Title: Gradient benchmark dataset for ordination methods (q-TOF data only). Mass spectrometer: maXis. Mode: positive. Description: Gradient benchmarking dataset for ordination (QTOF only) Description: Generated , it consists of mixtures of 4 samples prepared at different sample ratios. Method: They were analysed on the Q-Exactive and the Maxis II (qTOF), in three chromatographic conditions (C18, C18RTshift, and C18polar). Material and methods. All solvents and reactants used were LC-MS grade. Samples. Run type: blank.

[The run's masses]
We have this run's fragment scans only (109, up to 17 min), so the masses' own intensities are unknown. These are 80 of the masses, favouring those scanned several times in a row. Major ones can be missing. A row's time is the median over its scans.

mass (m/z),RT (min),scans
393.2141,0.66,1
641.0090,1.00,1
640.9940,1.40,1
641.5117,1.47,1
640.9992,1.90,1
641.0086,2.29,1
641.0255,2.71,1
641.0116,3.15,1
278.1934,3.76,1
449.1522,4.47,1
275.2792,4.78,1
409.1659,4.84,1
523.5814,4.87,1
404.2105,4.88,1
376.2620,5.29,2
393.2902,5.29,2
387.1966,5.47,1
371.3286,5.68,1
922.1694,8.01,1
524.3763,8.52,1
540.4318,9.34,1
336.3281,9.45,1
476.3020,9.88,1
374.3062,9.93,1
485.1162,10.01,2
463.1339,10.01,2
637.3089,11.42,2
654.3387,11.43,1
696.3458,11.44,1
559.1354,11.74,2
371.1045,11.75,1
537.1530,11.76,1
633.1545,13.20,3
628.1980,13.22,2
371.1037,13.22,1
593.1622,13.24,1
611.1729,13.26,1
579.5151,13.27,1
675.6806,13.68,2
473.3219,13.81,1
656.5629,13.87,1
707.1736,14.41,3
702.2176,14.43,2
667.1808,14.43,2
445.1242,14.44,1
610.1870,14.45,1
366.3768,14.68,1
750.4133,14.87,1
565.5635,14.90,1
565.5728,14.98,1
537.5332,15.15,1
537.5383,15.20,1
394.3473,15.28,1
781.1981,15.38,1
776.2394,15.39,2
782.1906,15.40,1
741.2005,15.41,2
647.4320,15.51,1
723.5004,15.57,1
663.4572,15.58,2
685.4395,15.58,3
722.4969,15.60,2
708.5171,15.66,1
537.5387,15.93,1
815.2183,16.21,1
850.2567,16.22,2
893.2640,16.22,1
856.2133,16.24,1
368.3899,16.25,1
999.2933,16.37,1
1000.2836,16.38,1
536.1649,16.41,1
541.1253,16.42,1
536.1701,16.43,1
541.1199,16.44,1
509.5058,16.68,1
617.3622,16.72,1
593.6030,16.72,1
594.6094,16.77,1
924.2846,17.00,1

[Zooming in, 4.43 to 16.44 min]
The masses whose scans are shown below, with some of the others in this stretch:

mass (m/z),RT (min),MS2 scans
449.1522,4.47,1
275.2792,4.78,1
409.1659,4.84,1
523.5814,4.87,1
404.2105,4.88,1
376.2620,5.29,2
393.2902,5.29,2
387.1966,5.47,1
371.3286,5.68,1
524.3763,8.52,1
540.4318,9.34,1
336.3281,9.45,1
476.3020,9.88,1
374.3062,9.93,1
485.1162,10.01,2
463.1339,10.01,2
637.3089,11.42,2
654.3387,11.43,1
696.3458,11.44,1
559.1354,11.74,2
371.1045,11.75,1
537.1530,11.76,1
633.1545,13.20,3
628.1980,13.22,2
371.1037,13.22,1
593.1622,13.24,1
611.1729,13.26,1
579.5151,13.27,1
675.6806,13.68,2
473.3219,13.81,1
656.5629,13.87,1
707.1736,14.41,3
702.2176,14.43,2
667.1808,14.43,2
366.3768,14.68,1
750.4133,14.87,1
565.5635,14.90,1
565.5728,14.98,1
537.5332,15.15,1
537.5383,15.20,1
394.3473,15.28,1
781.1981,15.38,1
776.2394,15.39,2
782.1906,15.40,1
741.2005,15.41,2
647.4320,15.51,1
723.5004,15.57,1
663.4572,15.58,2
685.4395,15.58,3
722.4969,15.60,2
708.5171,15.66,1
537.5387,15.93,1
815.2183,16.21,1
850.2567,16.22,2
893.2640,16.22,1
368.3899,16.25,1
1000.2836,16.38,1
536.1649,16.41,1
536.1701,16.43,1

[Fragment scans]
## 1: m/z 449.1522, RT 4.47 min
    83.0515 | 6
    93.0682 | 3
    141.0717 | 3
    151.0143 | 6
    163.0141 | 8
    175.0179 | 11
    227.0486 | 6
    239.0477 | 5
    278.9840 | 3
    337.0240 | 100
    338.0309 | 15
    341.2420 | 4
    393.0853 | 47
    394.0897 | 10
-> Best ion formula, uncertain: C22H26ClN2O6+. This scan alone may not settle the call. (p = 0.51).
Peaks: 337.0240 = C14H10ClN2O6+ | 393.0853 = C18H18ClN2O6+ (loss of C4H8)

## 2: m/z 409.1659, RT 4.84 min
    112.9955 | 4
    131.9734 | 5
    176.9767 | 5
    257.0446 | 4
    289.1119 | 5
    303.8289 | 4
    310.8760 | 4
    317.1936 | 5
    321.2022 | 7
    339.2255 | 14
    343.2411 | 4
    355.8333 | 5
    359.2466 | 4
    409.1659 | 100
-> Best ion formula, uncertain: C22H26NaO6+. This scan alone may not settle the call.

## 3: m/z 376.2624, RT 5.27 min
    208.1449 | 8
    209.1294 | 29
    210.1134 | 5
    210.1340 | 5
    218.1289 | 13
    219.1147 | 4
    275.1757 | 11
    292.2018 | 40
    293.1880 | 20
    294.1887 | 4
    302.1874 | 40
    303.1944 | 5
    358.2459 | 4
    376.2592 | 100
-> Tentatively CC(C)(C)C(=O)Nc1cc(NC(=O)C(C)(C)C)cc(NC(=O)C(C)(C)C)c1 or a related isomer (C21H33N3O3, [M+H]+). (p = 0.52). Likely class: Benzene and substituted derivatives.
Ranked candidates for C21H33N3O3 [M+H]+: CC(C)(C)C(=O)Nc1cc(NC(=O)C(C)(C)C)cc(NC(=O)C(C)(C)C)c1 0.41 | none of these 0.59
Peaks: 208.1449 = C11H18N3O+ | 209.1294 = C11H17N2O2+ | 210.1134 = C11H16NO3+ | 218.1289 = C12H16N3O+ | 219.1147 = C12H15N2O2+ | 275.1757 = C16H23N2O2+ | 292.2018 = C16H26N3O2+ (loss of C5H8O) | 302.1874 = C17H24N3O2+ (loss of C4H10O) | 303.1944 = C19H27O3+ (loss of C2H7N3) | 358.2459 = C21H32N3O2+ (loss of H2O) | 376.2592 = C21H34N3O3+ (precursor)

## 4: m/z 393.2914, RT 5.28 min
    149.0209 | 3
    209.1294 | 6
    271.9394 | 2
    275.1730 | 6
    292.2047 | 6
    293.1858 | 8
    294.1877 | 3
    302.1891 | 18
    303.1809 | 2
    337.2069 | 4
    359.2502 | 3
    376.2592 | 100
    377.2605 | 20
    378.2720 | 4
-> Comes out with scan 3, and the two masses fit one molecule, C21H33N3O3, as [M+H]+ there and [M+NH4]+ here. Tentatively CC(C)(C)C(=O)Nc1cc(NC(=O)C(C)(C)C)cc(NC(=O)C(C)(C)C)c1 or a related isomer (C21H33N3O3, [M+NH4]+). (p = 0.51). Likely class: Benzene and substituted derivatives.
Ranked candidates for C21H33N3O3 [M+NH4]+: CC(C)(C)C(=O)Nc1cc(NC(=O)C(C)(C)C)cc(NC(=O)C(C)(C)C)c1 0.38 | N-[3,5-bis(2-methylbutanoylamino)phenyl]-2-methylbutanamide, CCC(C)C(=O)Nc1cc(NC(=O)C(C)CC)cc(NC(=O)C(C)CC)c1 0.05 | none of these 0.57
Peaks: 209.1294 = C11H17N2O2+ | 275.1730 = C16H23N2O2+ | 292.2047 = C16H26N3O2+ | 293.1858 = C16H25N2O3+ | 376.2592 = C21H34N3O3+ (loss of NH3)

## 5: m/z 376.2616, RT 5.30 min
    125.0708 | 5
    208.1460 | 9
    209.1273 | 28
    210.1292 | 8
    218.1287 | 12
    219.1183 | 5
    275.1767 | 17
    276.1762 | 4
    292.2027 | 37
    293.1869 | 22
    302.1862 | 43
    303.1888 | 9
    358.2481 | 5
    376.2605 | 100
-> Tentatively CC(C)(C)C(=O)Nc1cc(NC(=O)C(C)(C)C)cc(NC(=O)C(C)(C)C)c1 or a related isomer (C21H33N3O3, [M+H]+). (p = 0.52). Likely class: Benzene and substituted derivatives.
Ranked candidates for C21H33N3O3 [M+H]+: CC(C)(C)C(=O)Nc1cc(NC(=O)C(C)(C)C)cc(NC(=O)C(C)(C)C)c1 0.41 | none of these 0.59
Peaks: 125.0708 = C6H9N2O+ | 209.1273 = C11H17N2O2+ | 218.1287 = C12H16N3O+ | 275.1767 = C16H23N2O2+ | 276.1762 = C20H22N+ | 302.1862 = C17H24N3O2+ (loss of C4H10O) | 358.2481 = C21H32N3O2+ (loss of H2O) | 376.2605 = C21H34N3O3+ (precursor)

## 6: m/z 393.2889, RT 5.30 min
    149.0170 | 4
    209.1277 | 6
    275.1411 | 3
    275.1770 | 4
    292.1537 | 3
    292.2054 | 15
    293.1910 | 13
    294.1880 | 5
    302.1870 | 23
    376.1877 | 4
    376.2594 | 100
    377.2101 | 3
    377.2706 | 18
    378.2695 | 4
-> Elutes with scan 3, and the two masses fit one molecule, C21H33N3O3, as [M+H]+ there and [M+NH4]+ here. Tentatively CC(C)(C)C(=O)Nc1cc(NC(=O)C(C)(C)C)cc(NC(=O)C(C)(C)C)c1 or a related isomer (C21H33N3O3, [M+NH4]+). (p = 0.51). Likely class: Benzene and substituted derivatives.
Ranked candidates for C21H33N3O3 [M+NH4]+: CC(C)(C)C(=O)Nc1cc(NC(=O)C(C)(C)C)cc(NC(=O)C(C)(C)C)c1 0.37 | N-[3,5-bis(2-methylbutanoylamino)phenyl]-2-methylbutanamide, CCC(C)C(=O)Nc1cc(NC(=O)C(C)CC)cc(NC(=O)C(C)CC)c1 0.05 | none of these 0.58
Peaks: 209.1277 = C11H17N2O2+ | 275.1770 = C16H23N2O2+ | 376.2594 = C21H34N3O3+ (loss of NH3)

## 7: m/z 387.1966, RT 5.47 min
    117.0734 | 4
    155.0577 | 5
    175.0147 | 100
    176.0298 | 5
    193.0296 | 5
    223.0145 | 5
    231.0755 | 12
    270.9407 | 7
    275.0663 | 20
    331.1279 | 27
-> Best ion formula, uncertain: C21H27N2O5+. (p = 0.75).
Peaks: 231.0755 = C12H11N2O3+ | 275.0663 = C13H11N2O5+ | 331.1279 = C17H19N2O5+ (loss of C4H8)

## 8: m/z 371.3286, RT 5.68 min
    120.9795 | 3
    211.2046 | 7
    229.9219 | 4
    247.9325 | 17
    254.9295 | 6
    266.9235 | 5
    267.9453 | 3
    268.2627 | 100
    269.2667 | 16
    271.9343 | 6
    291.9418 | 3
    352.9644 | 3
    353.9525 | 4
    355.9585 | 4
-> Ion formula C21H43N2O3+; adduct and structure open. This scan alone may not settle the call. (p = 0.91).
Peaks: 211.2046 = C14H27O+ | 268.2627 = C17H34NO+

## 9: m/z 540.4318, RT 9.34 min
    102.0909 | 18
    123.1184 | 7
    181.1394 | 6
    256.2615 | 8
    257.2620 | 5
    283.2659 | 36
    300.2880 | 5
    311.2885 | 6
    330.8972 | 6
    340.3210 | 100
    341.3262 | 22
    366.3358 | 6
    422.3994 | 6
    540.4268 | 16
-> C31H58NO6+; most likely C31H57NO6 as [M+H]+. No structure assigned. (p = 0.78). Likely class: Fatty Acyls.
Ranked candidates for C31H57NO6 [M+H]+: CCCCCCCCCCCCCCCC(=O)OCCN1C(C)(C)CC(OC(=O)CCC(=O)O)CC1(C)C (in silico) 0.23 | none of these 0.77
Peaks: 102.0909 = C5H12NO+ | 123.1184 = C9H15+ | 256.2615 = C16H34NO+ | 283.2659 = C18H35O2+ | 300.2880 = C18H38NO2+ | 340.3210 = C21H42NO2+ | 366.3358 = C23H44NO2+ | 422.3994 = C27H52NO2+ | 540.4268 = C31H58NO6+ (precursor)

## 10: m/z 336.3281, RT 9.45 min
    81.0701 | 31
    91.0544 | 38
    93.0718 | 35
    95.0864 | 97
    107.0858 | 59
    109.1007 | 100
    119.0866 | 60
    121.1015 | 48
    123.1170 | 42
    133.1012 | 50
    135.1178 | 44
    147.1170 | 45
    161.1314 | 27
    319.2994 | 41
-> Best ion formula, uncertain: C22H42NO+. (p = 0.80).
Peaks: 81.0701 = C6H9+ | 91.0544 = C7H7+ | 95.0864 = C7H11+ | 107.0858 = C8H11+ | 109.1007 = C8H13+ | 119.0866 = C9H11+ | 121.1015 = C9H13+ | 123.1170 = C9H15+ | 133.1012 = C10H13+ | 135.1178 = C10H15+ | 147.1170 = C11H15+ | 161.1314 = C12H17+ | 319.2994 = C22H39O+ (loss of NH3)

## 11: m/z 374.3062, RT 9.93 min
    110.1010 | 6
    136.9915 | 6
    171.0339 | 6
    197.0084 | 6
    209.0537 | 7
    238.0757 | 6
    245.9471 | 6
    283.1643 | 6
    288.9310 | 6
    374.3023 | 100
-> Ion formula C22H41NNaO2+; adduct and structure open. Another ion of the same compound would help confirm this.

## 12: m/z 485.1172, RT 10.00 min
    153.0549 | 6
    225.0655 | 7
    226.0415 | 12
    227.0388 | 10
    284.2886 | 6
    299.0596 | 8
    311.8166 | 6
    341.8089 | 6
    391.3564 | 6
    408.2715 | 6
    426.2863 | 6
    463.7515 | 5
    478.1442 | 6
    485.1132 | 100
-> Best ion formula, uncertain: C23H21F3N2NaO3S+. Another ion of the same compound would help confirm this.

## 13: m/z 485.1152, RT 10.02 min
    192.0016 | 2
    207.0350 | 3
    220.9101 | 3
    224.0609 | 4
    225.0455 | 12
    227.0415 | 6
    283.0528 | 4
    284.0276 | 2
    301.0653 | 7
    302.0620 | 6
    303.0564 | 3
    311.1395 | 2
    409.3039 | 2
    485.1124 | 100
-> Best ion formula, uncertain: C23H21F3N2NaO3S+. Another ion of the same compound would help confirm this. (p = 0.88)

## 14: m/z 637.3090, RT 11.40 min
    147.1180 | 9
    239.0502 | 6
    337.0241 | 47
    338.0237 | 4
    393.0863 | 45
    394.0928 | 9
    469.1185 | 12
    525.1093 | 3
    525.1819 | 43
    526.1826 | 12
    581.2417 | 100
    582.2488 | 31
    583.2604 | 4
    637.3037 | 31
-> Best ion formula, uncertain: C33H51O8P2+. (p = 0.58).
Ranked candidates for C33H50O8P2 [M+H]+: CC(C)(C)c1ccc(OP2(=O)OCC3(CO2)COP(=O)(Oc2ccc(C(C)(C)C)cc2C(C)(C)C)OC3)c(C(C)(C)C)c1 0.47 | none of these 0.53
Peaks: 147.1180 = C11H15+ | 393.0863 = C15H23O8P2+ | 469.1185 = C21H27O8P2+ | 525.1819 = C25H35O8P2+ | 581.2417 = C29H43O8P2+ (loss of C4H8) | 637.3037 = C33H51O8P2+ (precursor)

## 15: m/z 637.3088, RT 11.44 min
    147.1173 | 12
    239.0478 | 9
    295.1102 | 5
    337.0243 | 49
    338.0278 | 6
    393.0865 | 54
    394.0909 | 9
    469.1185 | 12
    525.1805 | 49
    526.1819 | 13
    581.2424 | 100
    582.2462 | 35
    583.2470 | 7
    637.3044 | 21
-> Best ion formula, uncertain: C33H51O8P2+. (p = 0.58).
Ranked candidates for C33H50O8P2 [M+H]+: CC(C)(C)c1ccc(OP2(=O)OCC3(CO2)COP(=O)(Oc2ccc(C(C)(C)C)cc2C(C)(C)C)OC3)c(C(C)(C)C)c1 0.47 | none of these 0.53
Peaks: 147.1173 = C11H15+ | 393.0865 = C15H23O8P2+ | 469.1185 = C21H27O8P2+ | 525.1805 = C25H35O8P2+ | 581.2424 = C29H43O8P2+ (loss of C4H8) | 637.3044 = C33H51O8P2+ (precursor)

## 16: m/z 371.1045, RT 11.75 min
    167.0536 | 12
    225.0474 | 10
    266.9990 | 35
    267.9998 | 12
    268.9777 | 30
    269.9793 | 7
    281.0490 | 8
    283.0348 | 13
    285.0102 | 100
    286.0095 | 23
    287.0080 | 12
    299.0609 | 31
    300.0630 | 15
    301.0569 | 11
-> Likely siloxane background ion. (p = 0.95)

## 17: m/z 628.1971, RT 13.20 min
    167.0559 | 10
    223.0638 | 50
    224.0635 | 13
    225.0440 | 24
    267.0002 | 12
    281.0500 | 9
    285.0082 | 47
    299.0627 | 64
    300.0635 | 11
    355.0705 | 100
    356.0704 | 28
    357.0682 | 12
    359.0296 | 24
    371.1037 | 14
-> Likely siloxane background ion. (p = 0.95)

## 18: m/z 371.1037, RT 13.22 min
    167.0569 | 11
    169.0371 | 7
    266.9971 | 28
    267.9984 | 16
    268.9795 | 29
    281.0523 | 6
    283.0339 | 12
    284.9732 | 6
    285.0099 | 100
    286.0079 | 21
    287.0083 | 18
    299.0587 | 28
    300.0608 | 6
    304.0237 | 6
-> Likely siloxane background ion. (p = 0.95)

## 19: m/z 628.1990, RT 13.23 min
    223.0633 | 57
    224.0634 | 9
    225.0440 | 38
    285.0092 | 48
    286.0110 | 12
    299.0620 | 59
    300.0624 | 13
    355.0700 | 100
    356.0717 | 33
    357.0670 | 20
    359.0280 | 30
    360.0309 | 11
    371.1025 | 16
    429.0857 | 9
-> Likely siloxane background ion. (p = 0.95)

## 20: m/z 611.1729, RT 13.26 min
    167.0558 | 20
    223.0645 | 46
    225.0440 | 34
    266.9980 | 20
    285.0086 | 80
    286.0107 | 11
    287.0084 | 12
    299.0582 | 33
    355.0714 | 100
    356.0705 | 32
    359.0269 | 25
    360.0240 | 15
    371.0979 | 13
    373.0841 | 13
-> Likely siloxane background ion. (p = 0.95)

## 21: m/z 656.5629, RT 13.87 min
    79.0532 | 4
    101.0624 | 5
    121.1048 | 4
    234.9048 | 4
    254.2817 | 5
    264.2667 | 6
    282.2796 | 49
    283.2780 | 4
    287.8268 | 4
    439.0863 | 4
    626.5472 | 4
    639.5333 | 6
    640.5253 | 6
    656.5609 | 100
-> Best ion formula, uncertain: C42H74NO4+. This scan alone may not settle the call. (p = 0.82).
Peaks: 79.0532 = C6H7+ | 254.2817 = C17H36N+ | 264.2667 = C18H34N+ | 282.2796 = C18H36NO+ | 626.5472 = C41H72NO3+ (loss of CH2O) | 639.5333 = C42H71O4+ (loss of NH3) | 640.5253 = C41H70NO4+ (loss of CH4) | 656.5609 = C42H74NO4+ (precursor)

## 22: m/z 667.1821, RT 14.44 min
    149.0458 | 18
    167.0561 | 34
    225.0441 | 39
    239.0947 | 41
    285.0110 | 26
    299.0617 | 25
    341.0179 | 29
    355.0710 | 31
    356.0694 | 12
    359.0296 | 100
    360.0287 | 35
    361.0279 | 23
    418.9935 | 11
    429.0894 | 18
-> Likely siloxane background ion. (p = 0.95)

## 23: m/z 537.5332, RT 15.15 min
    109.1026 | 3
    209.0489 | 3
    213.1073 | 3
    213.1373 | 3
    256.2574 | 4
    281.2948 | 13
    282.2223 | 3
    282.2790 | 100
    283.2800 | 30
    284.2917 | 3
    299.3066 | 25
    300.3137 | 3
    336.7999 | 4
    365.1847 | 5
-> Tentatively N-[2-(hexadecanoylamino)ethyl]hexadecanamide, CCCCCCCCCCCCCCCC(=O)NCCNC(=O)CCCCCCCCCCCCCCC or a related isomer (C34H68N2O2, [M+H]+). (p = 0.50). Likely class: Fatty Acyls.
Ranked candidates for C34H68N2O2 [M+H]+: N-[2-(hexadecanoylamino)ethyl]hexadecanamide, CCCCCCCCCCCCCCCC(=O)NCCNC(=O)CCCCCCCCCCCCCCC 0.48 | none of these 0.52
Peaks: 281.2948 = C18H37N2+ | 282.2790 = C18H36NO+ | 299.3066 = C18H39N2O+

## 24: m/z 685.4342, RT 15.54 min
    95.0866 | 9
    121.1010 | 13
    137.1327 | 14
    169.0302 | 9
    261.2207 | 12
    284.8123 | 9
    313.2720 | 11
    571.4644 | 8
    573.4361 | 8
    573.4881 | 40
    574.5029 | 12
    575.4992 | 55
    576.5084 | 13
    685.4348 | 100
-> Ion formula C42H63NaO4P+; adduct and structure open. Another ion of the same compound would help confirm this.

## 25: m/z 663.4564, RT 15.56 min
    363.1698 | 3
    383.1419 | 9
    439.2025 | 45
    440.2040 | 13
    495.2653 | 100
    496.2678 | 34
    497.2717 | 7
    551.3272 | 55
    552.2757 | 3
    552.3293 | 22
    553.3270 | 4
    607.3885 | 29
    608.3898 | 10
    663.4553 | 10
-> [M+H]+ of C42H63O4P, probably Tris(2,4-di-tert-butylphenyl)phosphate, CC(C)(C)c1ccc(OP(=O)(Oc2ccc(C(C)(C)C)cc2C(C)(C)C)Oc2ccc(C(C)(C)C)cc2C(C)(C)C)c(C(C)(C)C)c1. (p = 0.84).
Ranked candidates for C42H63O4P [M+H]+: Tris(2,4-di-tert-butylphenyl)phosphate, CC(C)(C)c1ccc(OP(=O)(Oc2ccc(C(C)(C)C)cc2C(C)(C)C)Oc2ccc(C(C)(C)C)cc2C(C)(C)C)c(C(C)(C)C)c1 0.84 | none of these 0.16
Peaks: 383.1419 = C22H24O4P+ | 439.2025 = C26H32O4P+ | 495.2653 = C30H40O4P+ | 551.3272 = C34H48O4P+ | 607.3885 = C38H56O4P+ (loss of C4H8) | 663.4553 = C42H64O4P+ (precursor)

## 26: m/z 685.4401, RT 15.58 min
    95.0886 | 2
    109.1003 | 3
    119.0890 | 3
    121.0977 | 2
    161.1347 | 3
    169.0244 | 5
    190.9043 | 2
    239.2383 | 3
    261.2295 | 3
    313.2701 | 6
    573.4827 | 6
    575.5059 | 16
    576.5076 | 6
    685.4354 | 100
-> Elutes with scan 25, and the two masses fit one molecule, C42H63O4P, as [M+H]+ there and [M+Na]+ here. Going by this scan only: Best ion formula, uncertain: C37H66O9P+. This scan alone may not settle the call.

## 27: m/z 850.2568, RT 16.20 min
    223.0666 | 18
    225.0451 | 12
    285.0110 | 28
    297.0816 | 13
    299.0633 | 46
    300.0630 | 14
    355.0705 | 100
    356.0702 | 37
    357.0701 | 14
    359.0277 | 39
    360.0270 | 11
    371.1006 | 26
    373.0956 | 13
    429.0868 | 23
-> Likely siloxane background ion. (p = 0.95)

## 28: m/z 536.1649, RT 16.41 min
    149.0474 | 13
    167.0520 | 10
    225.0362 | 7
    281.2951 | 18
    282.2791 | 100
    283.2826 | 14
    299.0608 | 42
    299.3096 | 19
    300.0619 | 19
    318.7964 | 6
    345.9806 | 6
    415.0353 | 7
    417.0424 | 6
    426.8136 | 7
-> Likely siloxane background ion. This scan alone may not settle the call. (p = 0.93)

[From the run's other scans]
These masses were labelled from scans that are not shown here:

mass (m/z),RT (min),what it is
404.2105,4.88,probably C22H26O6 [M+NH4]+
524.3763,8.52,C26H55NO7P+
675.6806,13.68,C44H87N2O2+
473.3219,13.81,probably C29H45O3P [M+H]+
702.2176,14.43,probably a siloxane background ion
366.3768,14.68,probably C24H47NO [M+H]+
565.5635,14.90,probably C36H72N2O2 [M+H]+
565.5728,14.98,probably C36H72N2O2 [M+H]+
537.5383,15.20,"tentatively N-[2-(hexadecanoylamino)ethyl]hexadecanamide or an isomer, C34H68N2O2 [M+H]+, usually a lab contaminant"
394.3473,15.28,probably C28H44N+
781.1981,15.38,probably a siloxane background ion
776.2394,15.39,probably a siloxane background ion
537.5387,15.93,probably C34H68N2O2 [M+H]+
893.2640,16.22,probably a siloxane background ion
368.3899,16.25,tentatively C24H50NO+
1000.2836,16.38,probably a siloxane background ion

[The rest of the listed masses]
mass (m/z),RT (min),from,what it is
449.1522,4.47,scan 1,tentatively C22H26ClN2O6+
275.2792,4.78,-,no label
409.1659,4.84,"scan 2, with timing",probably [M+Na]+ of the molecule that gives 404.2105 (C22H26O6)
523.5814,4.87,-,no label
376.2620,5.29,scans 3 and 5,"tentatively CC(C)(C)C(=O)Nc1cc(NC(=O)C(C)(C)C)cc(NC(=O)C(C)(C)C)c1 or an isomer, C21H33N3O3 [M+H]+, usually a lab contaminant"
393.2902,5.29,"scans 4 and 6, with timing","probably [M+NH4]+ of the molecule that gives 376.2620 (C21H33N3O3), usually a lab contaminant"
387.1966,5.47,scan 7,tentatively C21H27N2O5+
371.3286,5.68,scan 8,probably C21H43N2O3+
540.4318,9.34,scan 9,probably C31H57NO6 [M+H]+
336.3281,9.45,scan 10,tentatively C22H42NO+
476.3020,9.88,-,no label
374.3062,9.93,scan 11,probably C22H41NNaO2+
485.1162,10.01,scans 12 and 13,tentatively C23H21F3N2NaO3S+
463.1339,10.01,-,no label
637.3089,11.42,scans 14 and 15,tentatively C33H51O8P2+
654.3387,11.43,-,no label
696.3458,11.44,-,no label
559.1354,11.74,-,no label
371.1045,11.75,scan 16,probably a siloxane background ion
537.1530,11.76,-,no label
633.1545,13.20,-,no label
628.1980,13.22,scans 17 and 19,probably a siloxane background ion
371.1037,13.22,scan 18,probably a siloxane background ion
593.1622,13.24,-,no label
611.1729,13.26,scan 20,probably a siloxane background ion
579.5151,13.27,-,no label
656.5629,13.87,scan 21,tentatively C42H74NO4+
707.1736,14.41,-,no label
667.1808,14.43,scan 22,probably a siloxane background ion
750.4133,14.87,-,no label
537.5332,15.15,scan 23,"tentatively N-[2-(hexadecanoylamino)ethyl]hexadecanamide or an isomer, C34H68N2O2 [M+H]+, usually a lab contaminant"
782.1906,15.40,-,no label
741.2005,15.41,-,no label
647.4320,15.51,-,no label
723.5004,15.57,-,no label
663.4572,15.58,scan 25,"likely Tris(2,4-di-tert-butylphenyl)phosphate, C42H63O4P [M+H]+, usually a lab contaminant"
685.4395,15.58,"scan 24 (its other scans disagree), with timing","probably [M+Na]+ of the molecule that gives 663.4572 (likely Tris(2,4-di-tert-butylphenyl)phosphate), usually a lab contaminant"
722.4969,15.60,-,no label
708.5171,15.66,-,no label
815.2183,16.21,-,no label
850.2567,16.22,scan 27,probably a siloxane background ion
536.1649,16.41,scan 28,probably a siloxane background ion
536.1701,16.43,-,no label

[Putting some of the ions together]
- At 4.88 min, 2 masses probably come from one molecule, C22H26O6: 404.2105 [M+NH4]+ and 409.1659 [M+Na]+.
- At 5.29 min, 2 masses probably come from one molecule, tentatively CC(C)(C)C(=O)Nc1cc(NC(=O)C(C)(C)C)cc(NC(=O)C(C)(C)C)c1 or an isomer (C21H33N3O3), usually a lab contaminant: 376.2620 [M+H]+ and 393.2902 [M+NH4]+.
- At 15.58 min, 2 masses probably come from one molecule, likely Tris(2,4-di-tert-butylphenyl)phosphate (C42H63O4P), usually a lab contaminant: 663.4572 [M+H]+ and 685.4395 [M+Na]+.